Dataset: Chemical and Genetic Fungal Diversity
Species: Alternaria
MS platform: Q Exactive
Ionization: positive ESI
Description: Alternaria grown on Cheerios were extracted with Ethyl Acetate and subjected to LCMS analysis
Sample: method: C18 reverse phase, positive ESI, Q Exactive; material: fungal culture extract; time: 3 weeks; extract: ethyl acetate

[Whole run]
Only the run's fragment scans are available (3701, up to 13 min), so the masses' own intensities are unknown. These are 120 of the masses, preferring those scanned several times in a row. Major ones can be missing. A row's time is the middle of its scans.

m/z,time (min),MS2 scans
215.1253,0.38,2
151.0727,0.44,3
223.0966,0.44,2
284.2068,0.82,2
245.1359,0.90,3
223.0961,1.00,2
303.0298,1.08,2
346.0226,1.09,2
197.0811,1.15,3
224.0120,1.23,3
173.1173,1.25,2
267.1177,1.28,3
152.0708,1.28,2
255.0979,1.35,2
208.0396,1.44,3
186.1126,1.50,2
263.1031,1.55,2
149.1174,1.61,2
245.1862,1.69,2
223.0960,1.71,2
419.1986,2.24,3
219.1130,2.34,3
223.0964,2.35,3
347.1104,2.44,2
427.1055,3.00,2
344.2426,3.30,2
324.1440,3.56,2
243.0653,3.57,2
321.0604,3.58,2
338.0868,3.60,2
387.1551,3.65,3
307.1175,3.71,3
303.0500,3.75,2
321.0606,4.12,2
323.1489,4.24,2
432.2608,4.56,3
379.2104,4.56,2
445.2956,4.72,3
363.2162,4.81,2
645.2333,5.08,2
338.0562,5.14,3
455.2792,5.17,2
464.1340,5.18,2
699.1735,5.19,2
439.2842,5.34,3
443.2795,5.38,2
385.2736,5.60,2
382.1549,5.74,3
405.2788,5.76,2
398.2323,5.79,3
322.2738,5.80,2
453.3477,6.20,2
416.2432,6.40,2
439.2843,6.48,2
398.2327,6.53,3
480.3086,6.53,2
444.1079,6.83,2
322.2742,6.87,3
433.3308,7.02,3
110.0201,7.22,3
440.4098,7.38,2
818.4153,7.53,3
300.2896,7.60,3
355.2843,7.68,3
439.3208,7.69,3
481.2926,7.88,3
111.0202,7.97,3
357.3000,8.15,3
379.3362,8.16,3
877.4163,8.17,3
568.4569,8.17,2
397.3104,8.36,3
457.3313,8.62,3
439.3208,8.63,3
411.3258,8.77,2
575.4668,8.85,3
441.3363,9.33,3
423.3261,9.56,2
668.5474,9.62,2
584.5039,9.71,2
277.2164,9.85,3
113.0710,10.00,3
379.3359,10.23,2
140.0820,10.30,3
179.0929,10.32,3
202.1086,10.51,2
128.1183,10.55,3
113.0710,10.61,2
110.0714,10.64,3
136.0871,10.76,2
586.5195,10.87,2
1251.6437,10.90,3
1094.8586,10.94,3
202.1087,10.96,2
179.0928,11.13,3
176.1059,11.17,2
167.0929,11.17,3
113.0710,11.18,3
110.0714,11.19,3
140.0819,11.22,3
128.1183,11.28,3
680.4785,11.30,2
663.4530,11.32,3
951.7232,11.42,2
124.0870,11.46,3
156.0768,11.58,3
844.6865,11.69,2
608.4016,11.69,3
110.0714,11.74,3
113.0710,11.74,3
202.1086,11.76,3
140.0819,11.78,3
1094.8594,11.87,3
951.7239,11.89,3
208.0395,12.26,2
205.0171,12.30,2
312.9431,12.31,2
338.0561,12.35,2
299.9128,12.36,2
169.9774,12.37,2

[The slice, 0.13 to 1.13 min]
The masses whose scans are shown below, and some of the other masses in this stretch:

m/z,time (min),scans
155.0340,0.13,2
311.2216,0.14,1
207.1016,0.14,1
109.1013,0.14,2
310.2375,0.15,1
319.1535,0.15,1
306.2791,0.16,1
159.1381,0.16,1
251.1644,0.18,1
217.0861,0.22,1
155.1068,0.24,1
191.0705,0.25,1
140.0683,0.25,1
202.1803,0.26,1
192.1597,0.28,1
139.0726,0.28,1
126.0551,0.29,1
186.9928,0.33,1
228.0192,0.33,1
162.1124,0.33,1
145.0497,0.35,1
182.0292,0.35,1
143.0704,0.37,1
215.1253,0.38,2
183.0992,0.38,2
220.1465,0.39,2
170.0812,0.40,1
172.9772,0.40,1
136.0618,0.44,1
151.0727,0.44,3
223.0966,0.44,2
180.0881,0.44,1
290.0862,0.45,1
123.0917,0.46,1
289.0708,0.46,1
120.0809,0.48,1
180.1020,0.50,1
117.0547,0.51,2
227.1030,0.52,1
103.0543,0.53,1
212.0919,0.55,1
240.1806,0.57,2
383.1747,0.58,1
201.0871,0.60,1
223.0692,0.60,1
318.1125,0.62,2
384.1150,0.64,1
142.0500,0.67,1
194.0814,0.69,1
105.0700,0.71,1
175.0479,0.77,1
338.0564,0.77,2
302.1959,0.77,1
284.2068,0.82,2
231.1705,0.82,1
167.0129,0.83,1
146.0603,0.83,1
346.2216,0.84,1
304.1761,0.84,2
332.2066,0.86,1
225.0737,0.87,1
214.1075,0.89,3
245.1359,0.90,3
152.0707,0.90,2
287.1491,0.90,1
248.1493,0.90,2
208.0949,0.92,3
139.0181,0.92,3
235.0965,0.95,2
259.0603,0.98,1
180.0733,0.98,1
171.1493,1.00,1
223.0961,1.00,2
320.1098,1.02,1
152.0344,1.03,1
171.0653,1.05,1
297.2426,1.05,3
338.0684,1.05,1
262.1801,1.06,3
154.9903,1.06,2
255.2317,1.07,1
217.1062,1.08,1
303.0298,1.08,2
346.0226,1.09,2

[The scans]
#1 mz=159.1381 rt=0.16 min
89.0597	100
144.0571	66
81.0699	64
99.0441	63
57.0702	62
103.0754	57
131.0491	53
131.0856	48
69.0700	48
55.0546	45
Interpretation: C9H19O2+; most likely C9H18O2 as [M+H]+. No structure assigned.
Peak assignments:
  103.0754 C5H11O2+
  81.0699 C6H9+
  69.0700 C5H9+
  57.0702 C4H9+
  55.0546 C4H7+
Structure candidates for C9H18O2 [M+H]+, most likely first:
  17% Perlargonic acid, CCCCCCCCC(=O)O
  14% 7-methyloctanoic acid, CC(C)CCCCCC(=O)O
  7% 6-methyloctanoic acid, CCC(C)CCCCC(=O)O
  5% 4-Methyl-octanoic Acid, CCCCC(C)CCC(=O)O
  3% 4-hydroxynon-2-en-1-ol, CCCCCC(O)C=CCO
  54% none of these

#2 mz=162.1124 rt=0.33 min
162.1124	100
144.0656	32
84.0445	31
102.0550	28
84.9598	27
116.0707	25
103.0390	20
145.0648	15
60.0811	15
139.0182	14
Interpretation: Composition C7H16NO3+; not identified further.

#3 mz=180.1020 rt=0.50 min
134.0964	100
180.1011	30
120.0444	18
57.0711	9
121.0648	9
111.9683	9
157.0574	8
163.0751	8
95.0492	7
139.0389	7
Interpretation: C10H14NO2+; most likely C10H13NO2 as [M+H]+. No structure assigned.
Peak assignments:
  180.1011 C10H14NO2+ (precursor)
  163.0751 C10H11O2+
  134.0964 C9H12N+
  121.0648 C8H9O+
  120.0444 C7H6NO+
  95.0492 C6H7O+

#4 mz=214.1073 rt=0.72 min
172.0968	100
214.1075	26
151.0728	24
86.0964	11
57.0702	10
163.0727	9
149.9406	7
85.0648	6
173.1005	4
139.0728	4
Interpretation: C10H16NO4+; most likely C10H15NO4 as [M+H]+. No structure assigned.
Peak assignments:
  214.1075 C10H16NO4+ (precursor)
  172.0968 C8H14NO3+
  86.0964 C5H12N+
  85.0648 C5H9O+
  57.0702 C4H9+

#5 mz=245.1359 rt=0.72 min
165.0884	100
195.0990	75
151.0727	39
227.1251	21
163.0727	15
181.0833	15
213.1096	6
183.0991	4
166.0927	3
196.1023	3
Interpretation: C8H17N6O3+; most likely C8H16N6O3 as [M+H]+. No structure assigned.
Peak assignments:
  227.1251 C8H15N6O2+
  213.1096 C7H13N6O2+
  195.0990 C7H11N6O+
  183.0991 C6H11N6O+
  181.0833 C6H9N6O+
  165.0884 C6H9N6+
  163.0727 C6H7N6+

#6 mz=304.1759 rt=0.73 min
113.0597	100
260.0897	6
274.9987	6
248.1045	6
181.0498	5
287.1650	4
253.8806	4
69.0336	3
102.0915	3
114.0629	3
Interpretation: Tentatively C=C(C)C(=O)OCCOCCOCCOC(=O)C(=C)C or a related isomer (C14H22O6, [M+NH4]+).
Peak assignments:
  113.0597 C6H9O2+
Structure candidates for C14H22O6 [M+NH4]+, most likely first:
  43% C=C(C)C(=O)OCCOCCOCCOC(=O)C(=C)C
  57% none of these

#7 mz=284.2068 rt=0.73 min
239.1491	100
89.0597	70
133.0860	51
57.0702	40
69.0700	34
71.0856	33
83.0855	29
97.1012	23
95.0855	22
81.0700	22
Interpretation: C12H30NO6+; most likely C12H26O6 as [M+NH4]+. No structure assigned.
Peak assignments:
  239.1491 C10H23O6+
  133.0860 C6H13O3+
  97.1012 C7H13+
  95.0855 C7H11+
  89.0597 C4H9O2+
  83.0855 C6H11+
  81.0700 C6H9+
  71.0856 C5H11+
  69.0700 C5H9+
  57.0702 C4H9+
Structure candidates for C12H26O6 [M+NH4]+, most likely first:
  11% 3,6,9,12,15-Pentaoxaheptadecan-1-ol, CCOCCOCCOCCOCCOCCO
  89% none of these

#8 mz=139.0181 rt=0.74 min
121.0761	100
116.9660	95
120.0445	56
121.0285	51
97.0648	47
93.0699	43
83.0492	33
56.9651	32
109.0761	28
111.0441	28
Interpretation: No confident formula. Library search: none.

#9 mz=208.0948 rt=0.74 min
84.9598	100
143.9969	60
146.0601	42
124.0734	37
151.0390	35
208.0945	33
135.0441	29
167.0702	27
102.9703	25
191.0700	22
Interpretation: Best ion formula, uncertain: C9H15NNaO3+. This ion alone may not settle the call.

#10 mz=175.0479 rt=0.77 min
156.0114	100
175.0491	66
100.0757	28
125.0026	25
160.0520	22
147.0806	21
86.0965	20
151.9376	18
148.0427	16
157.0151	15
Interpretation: No confident formula. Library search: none.

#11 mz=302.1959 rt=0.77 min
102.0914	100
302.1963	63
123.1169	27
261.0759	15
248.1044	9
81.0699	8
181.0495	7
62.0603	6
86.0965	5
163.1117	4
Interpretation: Tentatively CC1(C)CC(OC(=O)CCC(=O)O)CC(C)(C)N1CCO (C15H27NO5, [M+H]+).
Peak assignments:
  302.1963 C15H28NO5+ (precursor)
  163.1117 C11H15O+
  123.1169 C9H15+
  102.0914 C5H12NO+
  86.0965 C5H12N+
  81.0699 C6H9+
  62.0603 C2H8NO+
Structure candidates for C15H27NO5 [M+H]+, most likely first:
  61% CC1(C)CC(OC(=O)CCC(=O)O)CC(C)(C)N1CCO
  5% CC1(C)CC(O)CC(C)(C)N1CCOC(=O)CCC(=O)O
  4% CCON1C(C)(C)CC(OC(=O)CCC(=O)O)CC1(C)C
  3% CC(O)N1C(C)(C)CC(OC(=O)CCC(=O)O)CC1(C)C
  27% none of these

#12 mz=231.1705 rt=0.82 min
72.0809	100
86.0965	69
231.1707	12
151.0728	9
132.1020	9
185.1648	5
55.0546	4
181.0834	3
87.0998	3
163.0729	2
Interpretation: C11H23N2O3+; most likely C11H22N2O3 as [M+H]+. No structure assigned. Class: Carboxylic acids and derivatives.
Peak assignments:
  231.1707 C11H23N2O3+ (precursor)
  185.1648 C10H21N2O+
  132.1020 C6H14NO2+
  86.0965 C5H12N+
  72.0809 C4H10N+
  55.0546 C4H7+
Structure candidates for C11H22N2O3 [M+H]+, most likely first:
  14% Valylleucine, CC(C)CC(NC(=O)C(N)C(C)C)C(=O)O
  6% ValylIsoleucine, CCC(C)C(NC(=O)C(N)C(C)C)C(=O)O
  80% none of these

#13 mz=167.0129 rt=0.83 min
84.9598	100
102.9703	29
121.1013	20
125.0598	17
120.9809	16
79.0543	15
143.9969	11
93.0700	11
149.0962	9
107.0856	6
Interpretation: Probably not a sample metabolite as such: calcium adduct ion, CaC5H7N2O2+. A better scan would help confirm this.

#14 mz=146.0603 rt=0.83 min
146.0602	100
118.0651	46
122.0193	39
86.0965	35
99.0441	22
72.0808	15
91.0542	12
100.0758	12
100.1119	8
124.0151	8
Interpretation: Best ion formula, uncertain: C9H8NO+.

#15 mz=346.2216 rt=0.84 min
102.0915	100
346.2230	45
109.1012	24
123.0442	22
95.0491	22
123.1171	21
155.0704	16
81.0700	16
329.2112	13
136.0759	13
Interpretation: C17H32NO6+; most likely C17H31NO6 as [M+H]+. No structure assigned.
Peak assignments:
  346.2230 C17H32NO6+ (precursor)
  155.0704 C8H11O3+
  136.0759 C8H10NO+
  123.1171 C9H15+
  123.0442 C7H7O2+
  109.1012 C8H13+
  102.0915 C5H12NO+
  95.0491 C6H7O+
  81.0700 C6H9+

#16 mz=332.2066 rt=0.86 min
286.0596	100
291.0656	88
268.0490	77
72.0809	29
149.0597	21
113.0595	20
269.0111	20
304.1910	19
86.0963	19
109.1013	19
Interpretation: Best ion formula, uncertain: C16H30NO6+. A better scan would help confirm this. Much of the strong signal is not assigned to this ion.

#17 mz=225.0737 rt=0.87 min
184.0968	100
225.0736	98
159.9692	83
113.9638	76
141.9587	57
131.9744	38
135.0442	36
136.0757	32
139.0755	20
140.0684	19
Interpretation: Best ion formula, uncertain: C9H14NaO5+. Much of the strong signal is not assigned to this ion.

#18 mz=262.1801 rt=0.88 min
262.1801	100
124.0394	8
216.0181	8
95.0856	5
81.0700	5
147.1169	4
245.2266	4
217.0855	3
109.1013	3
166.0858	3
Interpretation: C16H24NO2+; most likely C16H23NO2 as [M+H]+. No structure assigned. A better scan would help confirm this.
Peak assignments:
  262.1801 C16H24NO2+ (precursor)
  166.0858 C9H12NO2+
  147.1169 C11H15+
  124.0394 C6H6NO2+
  109.1013 C8H13+
  95.0856 C7H11+
  81.0700 C6H9+
Structure candidates for C16H23NO2 [M+H]+, most likely first:
  7% deoxy-PF1140, CC1CC(C)C2c3c(ccnc3O)OC(C)C2(C)C1
  6% C=CC1(C)CC(C)CC(C)C1c1c(O)cc[nH]c1=O
  3% CCC1CC(CC)C2C3CC(c4c(O)[nH]c(O)c43)C12
  84% none of these

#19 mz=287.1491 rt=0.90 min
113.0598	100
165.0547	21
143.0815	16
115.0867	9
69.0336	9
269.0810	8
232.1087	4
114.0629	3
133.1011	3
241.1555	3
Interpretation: Tentatively C=C(C)C(=O)OCCOCCOCCOC(=O)C(=C)C (C14H22O6, [M+H]+). Class: Carboxylic acids and derivatives.
Peak assignments:
  113.0598 C6H9O2+
  69.0336 C4H5O+
Structure candidates for C14H22O6 [M+H]+, most likely first:
  67% C=C(C)C(=O)OCCOCCOCCOC(=O)C(=C)C
  33% none of these

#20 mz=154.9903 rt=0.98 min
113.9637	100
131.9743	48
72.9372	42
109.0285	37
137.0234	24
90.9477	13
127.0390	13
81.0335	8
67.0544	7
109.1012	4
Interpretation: Probably not a sample metabolite as such: iron adduct ion, FeC4H7N2O+.

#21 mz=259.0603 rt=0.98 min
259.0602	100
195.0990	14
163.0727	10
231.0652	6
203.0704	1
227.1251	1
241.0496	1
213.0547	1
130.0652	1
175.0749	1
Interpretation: Composition C14H11O5+; not identified further. A better scan would help confirm this.

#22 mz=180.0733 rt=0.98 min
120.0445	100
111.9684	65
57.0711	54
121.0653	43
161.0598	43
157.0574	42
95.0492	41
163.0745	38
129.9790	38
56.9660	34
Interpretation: No confident formula. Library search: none.

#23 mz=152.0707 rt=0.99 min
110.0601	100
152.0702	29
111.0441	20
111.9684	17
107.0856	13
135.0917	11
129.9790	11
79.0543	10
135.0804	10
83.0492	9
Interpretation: C8H10NO2+; most likely C8H9NO2 as [M+H]+. No structure assigned.
Peak assignments:
  152.0702 C8H10NO2+ (precursor)
  111.0441 C6H7O2+
  110.0601 C6H8NO+
  83.0492 C5H7O+
  79.0543 C6H7+
Structure candidates for C8H9NO2 [M+H]+, most likely first:
  30% Acetaminophen, CC(=O)Nc1ccc(O)cc1
  17% 3-Acetamidophenol, CC(=O)Nc1cccc(O)c1
  53% none of these

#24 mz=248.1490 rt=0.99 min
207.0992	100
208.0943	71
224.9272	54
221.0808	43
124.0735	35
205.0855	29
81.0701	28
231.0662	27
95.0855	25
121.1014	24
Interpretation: By mass alone: 95.0855 C7H11+, 81.0701 C6H9+. No confident formula. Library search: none.

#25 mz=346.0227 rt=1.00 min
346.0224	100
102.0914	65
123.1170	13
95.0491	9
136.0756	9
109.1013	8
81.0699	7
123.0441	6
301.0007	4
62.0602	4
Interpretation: By mass alone: 136.0756 C8H10NO+, 123.1170 C9H15+, 123.0441 C7H7O2+, 109.1013 C8H13+, 102.0914 C5H12NO+, 95.0491 C6H7O+, 81.0699 C6H9+, 62.0602 C2H8NO+. No confident formula. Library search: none.

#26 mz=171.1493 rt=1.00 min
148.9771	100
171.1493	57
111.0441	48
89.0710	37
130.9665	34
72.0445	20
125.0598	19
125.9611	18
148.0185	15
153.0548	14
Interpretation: Best ion formula, uncertain: C9H19N2O+. A better scan would help confirm this. Much of the strong signal is not assigned to this ion.

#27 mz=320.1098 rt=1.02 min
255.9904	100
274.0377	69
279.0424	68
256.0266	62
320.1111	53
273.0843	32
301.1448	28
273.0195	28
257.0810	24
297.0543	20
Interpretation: Probably not a sample metabolite as such: iron adduct ion, FeC13H28O3S+.

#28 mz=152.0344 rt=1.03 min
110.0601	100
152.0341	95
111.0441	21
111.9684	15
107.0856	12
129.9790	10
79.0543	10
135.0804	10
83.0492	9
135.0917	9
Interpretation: No confident formula. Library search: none.

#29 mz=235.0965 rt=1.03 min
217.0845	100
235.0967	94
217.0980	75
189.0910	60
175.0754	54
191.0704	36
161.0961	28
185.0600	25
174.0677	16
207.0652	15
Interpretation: C13H15O4+; most likely C13H14O4 as [M+H]+. No structure assigned.
Peak assignments:
  235.0967 C13H15O4+ (precursor)
  207.0652 C11H11O4+
  191.0704 C11H11O3+
  189.0910 C12H13O2+
  185.0600 C12H9O2+
  175.0754 C11H11O2+
  174.0677 C11H10O2+•
  161.0961 C11H13O+

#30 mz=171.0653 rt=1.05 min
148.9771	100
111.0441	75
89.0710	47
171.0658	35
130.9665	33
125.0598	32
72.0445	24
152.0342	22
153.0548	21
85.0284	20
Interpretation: C8H11O4+; most likely C8H10O4 as [M+H]+. No structure assigned.

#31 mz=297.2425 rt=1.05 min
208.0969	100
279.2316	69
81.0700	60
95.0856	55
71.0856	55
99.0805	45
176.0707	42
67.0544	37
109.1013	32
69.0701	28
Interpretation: Composition C18H33O3+; not identified further.
Peak assignments:
  279.2316 C18H31O2+
  109.1013 C8H13+
  99.0805 C6H11O+
  95.0856 C7H11+
  81.0700 C6H9+
  71.0856 C5H11+
  69.0701 C5H9+
  67.0544 C5H7+

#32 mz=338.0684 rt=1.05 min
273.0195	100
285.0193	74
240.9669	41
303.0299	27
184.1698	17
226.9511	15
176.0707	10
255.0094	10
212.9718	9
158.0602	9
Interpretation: C12H18Cl2N3O4+; most likely C12H14Cl2N2O4 as [M+NH4]+. No structure assigned.
Peak assignments:
  303.0299 C12H13Cl2N2O3+
  285.0193 C12H11Cl2N2O2+
  273.0195 C11H11Cl2N2O2+
  255.0094 C11H9Cl2N2O+
  212.9718 C6H7Cl2O4+
  176.0707 C10H10NO2+
  158.0602 C10H8NO+
Structure candidates for C12H14Cl2N2O4 [M+NH4]+, most likely first:
  18% NC(=O)c1ccc(C(O)C(CO)NC(=O)C(Cl)Cl)cc1
  12% O=CNc1ccc(C(O)C(CO)NC(=O)C(Cl)Cl)cc1 (in silico)
  70% none of these

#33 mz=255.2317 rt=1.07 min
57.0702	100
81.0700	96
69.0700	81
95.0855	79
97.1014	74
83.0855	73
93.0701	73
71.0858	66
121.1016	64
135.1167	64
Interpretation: By mass alone: 97.1014 C7H13+, 95.0855 C7H11+, 83.0855 C6H11+, 81.0700 C6H9+, 71.0858 C5H11+, 69.0700 C5H9+, 57.0702 C4H9+. No confident formula. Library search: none.

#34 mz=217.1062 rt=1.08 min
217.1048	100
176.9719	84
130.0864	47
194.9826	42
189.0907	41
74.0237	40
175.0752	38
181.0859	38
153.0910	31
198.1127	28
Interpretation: Best ion formula, uncertain: C10H17O5+. A better scan would help confirm this.

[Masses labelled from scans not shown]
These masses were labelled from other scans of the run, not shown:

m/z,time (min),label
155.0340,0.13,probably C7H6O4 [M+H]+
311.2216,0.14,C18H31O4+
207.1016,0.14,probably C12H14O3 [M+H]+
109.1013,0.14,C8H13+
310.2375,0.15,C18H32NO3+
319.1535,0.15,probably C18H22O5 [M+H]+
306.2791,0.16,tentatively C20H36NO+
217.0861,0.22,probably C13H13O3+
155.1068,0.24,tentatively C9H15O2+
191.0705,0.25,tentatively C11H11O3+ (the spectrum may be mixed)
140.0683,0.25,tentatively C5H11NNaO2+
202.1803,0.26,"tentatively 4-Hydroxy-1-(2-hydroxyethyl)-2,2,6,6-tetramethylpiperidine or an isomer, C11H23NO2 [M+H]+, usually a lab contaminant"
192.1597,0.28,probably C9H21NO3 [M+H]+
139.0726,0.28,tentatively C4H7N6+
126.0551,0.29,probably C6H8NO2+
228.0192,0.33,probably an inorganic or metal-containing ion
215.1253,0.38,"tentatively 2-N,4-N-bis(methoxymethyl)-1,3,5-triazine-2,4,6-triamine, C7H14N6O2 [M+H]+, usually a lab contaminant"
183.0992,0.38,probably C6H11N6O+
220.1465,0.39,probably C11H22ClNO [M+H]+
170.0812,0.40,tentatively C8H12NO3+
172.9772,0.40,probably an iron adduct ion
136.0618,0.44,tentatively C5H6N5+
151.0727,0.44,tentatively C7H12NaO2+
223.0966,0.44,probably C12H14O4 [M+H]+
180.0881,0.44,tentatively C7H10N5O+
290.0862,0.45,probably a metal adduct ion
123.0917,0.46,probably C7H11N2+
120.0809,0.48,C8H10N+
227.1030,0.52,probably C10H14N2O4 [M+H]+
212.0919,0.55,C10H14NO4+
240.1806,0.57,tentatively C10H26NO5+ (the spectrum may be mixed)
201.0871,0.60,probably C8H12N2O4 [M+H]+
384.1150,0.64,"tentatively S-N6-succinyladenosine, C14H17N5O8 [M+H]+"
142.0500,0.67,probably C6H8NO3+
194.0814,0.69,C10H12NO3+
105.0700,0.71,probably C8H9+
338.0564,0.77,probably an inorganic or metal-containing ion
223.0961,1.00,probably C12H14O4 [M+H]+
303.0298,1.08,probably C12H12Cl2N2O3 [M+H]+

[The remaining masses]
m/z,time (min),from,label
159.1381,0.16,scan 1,probably C9H18O2 [M+H]+
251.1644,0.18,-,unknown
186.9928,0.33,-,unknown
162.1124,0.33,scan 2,probably C7H16NO3+
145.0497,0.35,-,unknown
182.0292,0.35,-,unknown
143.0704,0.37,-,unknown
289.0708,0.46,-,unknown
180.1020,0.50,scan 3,probably C10H13NO2 [M+H]+
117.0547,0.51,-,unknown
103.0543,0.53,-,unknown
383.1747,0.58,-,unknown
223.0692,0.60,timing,probably [M+Na]+ of the molecule that gives 201.0871 (C8H12N2O4)
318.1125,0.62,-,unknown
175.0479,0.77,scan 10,unknown
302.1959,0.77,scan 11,"tentatively CC1(C)CC(OC(=O)CCC(=O)O)CC(C)(C)N1CCO, C15H27NO5 [M+H]+, usually a lab contaminant"
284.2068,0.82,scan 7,probably C12H26O6 [M+NH4]+
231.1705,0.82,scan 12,probably C11H22N2O3 [M+H]+
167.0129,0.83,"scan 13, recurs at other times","probably a calcium adduct ion (perhaps background, or a peak's tail)"
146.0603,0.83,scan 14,tentatively C9H8NO+
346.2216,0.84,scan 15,probably C17H31NO6 [M+H]+
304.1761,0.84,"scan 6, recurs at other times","tentatively C=C(C)C(=O)OCCOCCOCCOC(=O)C(=C)C or an isomer, C14H22O6 [M+NH4]+, usually a lab contaminant (perhaps background, or a peak's tail)"
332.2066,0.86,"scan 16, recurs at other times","tentatively C16H30NO6+ (the spectrum may be mixed) (perhaps background, or a peak's tail)"
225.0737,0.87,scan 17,tentatively C9H14NaO5+ (the spectrum may be mixed)
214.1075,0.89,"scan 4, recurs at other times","probably C10H15NO4 [M+H]+ (perhaps background, or a peak's tail)"
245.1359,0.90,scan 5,probably C8H16N6O3 [M+H]+
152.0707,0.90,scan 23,probably C8H9NO2 [M+H]+
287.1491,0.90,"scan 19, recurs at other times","tentatively C=C(C)C(=O)OCCOCCOCCOC(=O)C(=C)C, C14H22O6 [M+H]+, usually a lab contaminant (perhaps background, or a peak's tail)"
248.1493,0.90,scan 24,unknown
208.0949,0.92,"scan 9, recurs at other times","tentatively C9H15NNaO3+ (perhaps background, or a peak's tail)"
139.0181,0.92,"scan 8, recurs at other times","unknown (perhaps background, or a peak's tail)"
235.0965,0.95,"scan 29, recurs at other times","probably C13H14O4 [M+H]+ (perhaps background, or a peak's tail)"
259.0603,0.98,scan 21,probably C14H11O5+
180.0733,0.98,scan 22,unknown
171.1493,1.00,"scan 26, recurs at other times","tentatively C9H19N2O+ (the spectrum may be mixed) (perhaps background, or a peak's tail)"
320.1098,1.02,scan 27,probably an iron adduct ion
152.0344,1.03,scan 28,unknown
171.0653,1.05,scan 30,probably C8H10O4 [M+H]+
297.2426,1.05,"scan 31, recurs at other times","C18H33O3+ (perhaps background, or a peak's tail)"
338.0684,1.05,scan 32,probably C12H14Cl2N2O4 [M+NH4]+
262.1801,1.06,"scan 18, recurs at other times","probably C16H23NO2 [M+H]+ (perhaps background, or a peak's tail)"
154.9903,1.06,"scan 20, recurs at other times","probably an iron adduct ion (perhaps background, or a peak's tail)"
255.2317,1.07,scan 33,unknown
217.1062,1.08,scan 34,tentatively C10H17O5+
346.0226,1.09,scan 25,unknown

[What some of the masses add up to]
- At 0.60 min, 2 masses probably come from one molecule, C8H12N2O4: 201.0871 [M+H]+ and 223.0692 [M+Na]+.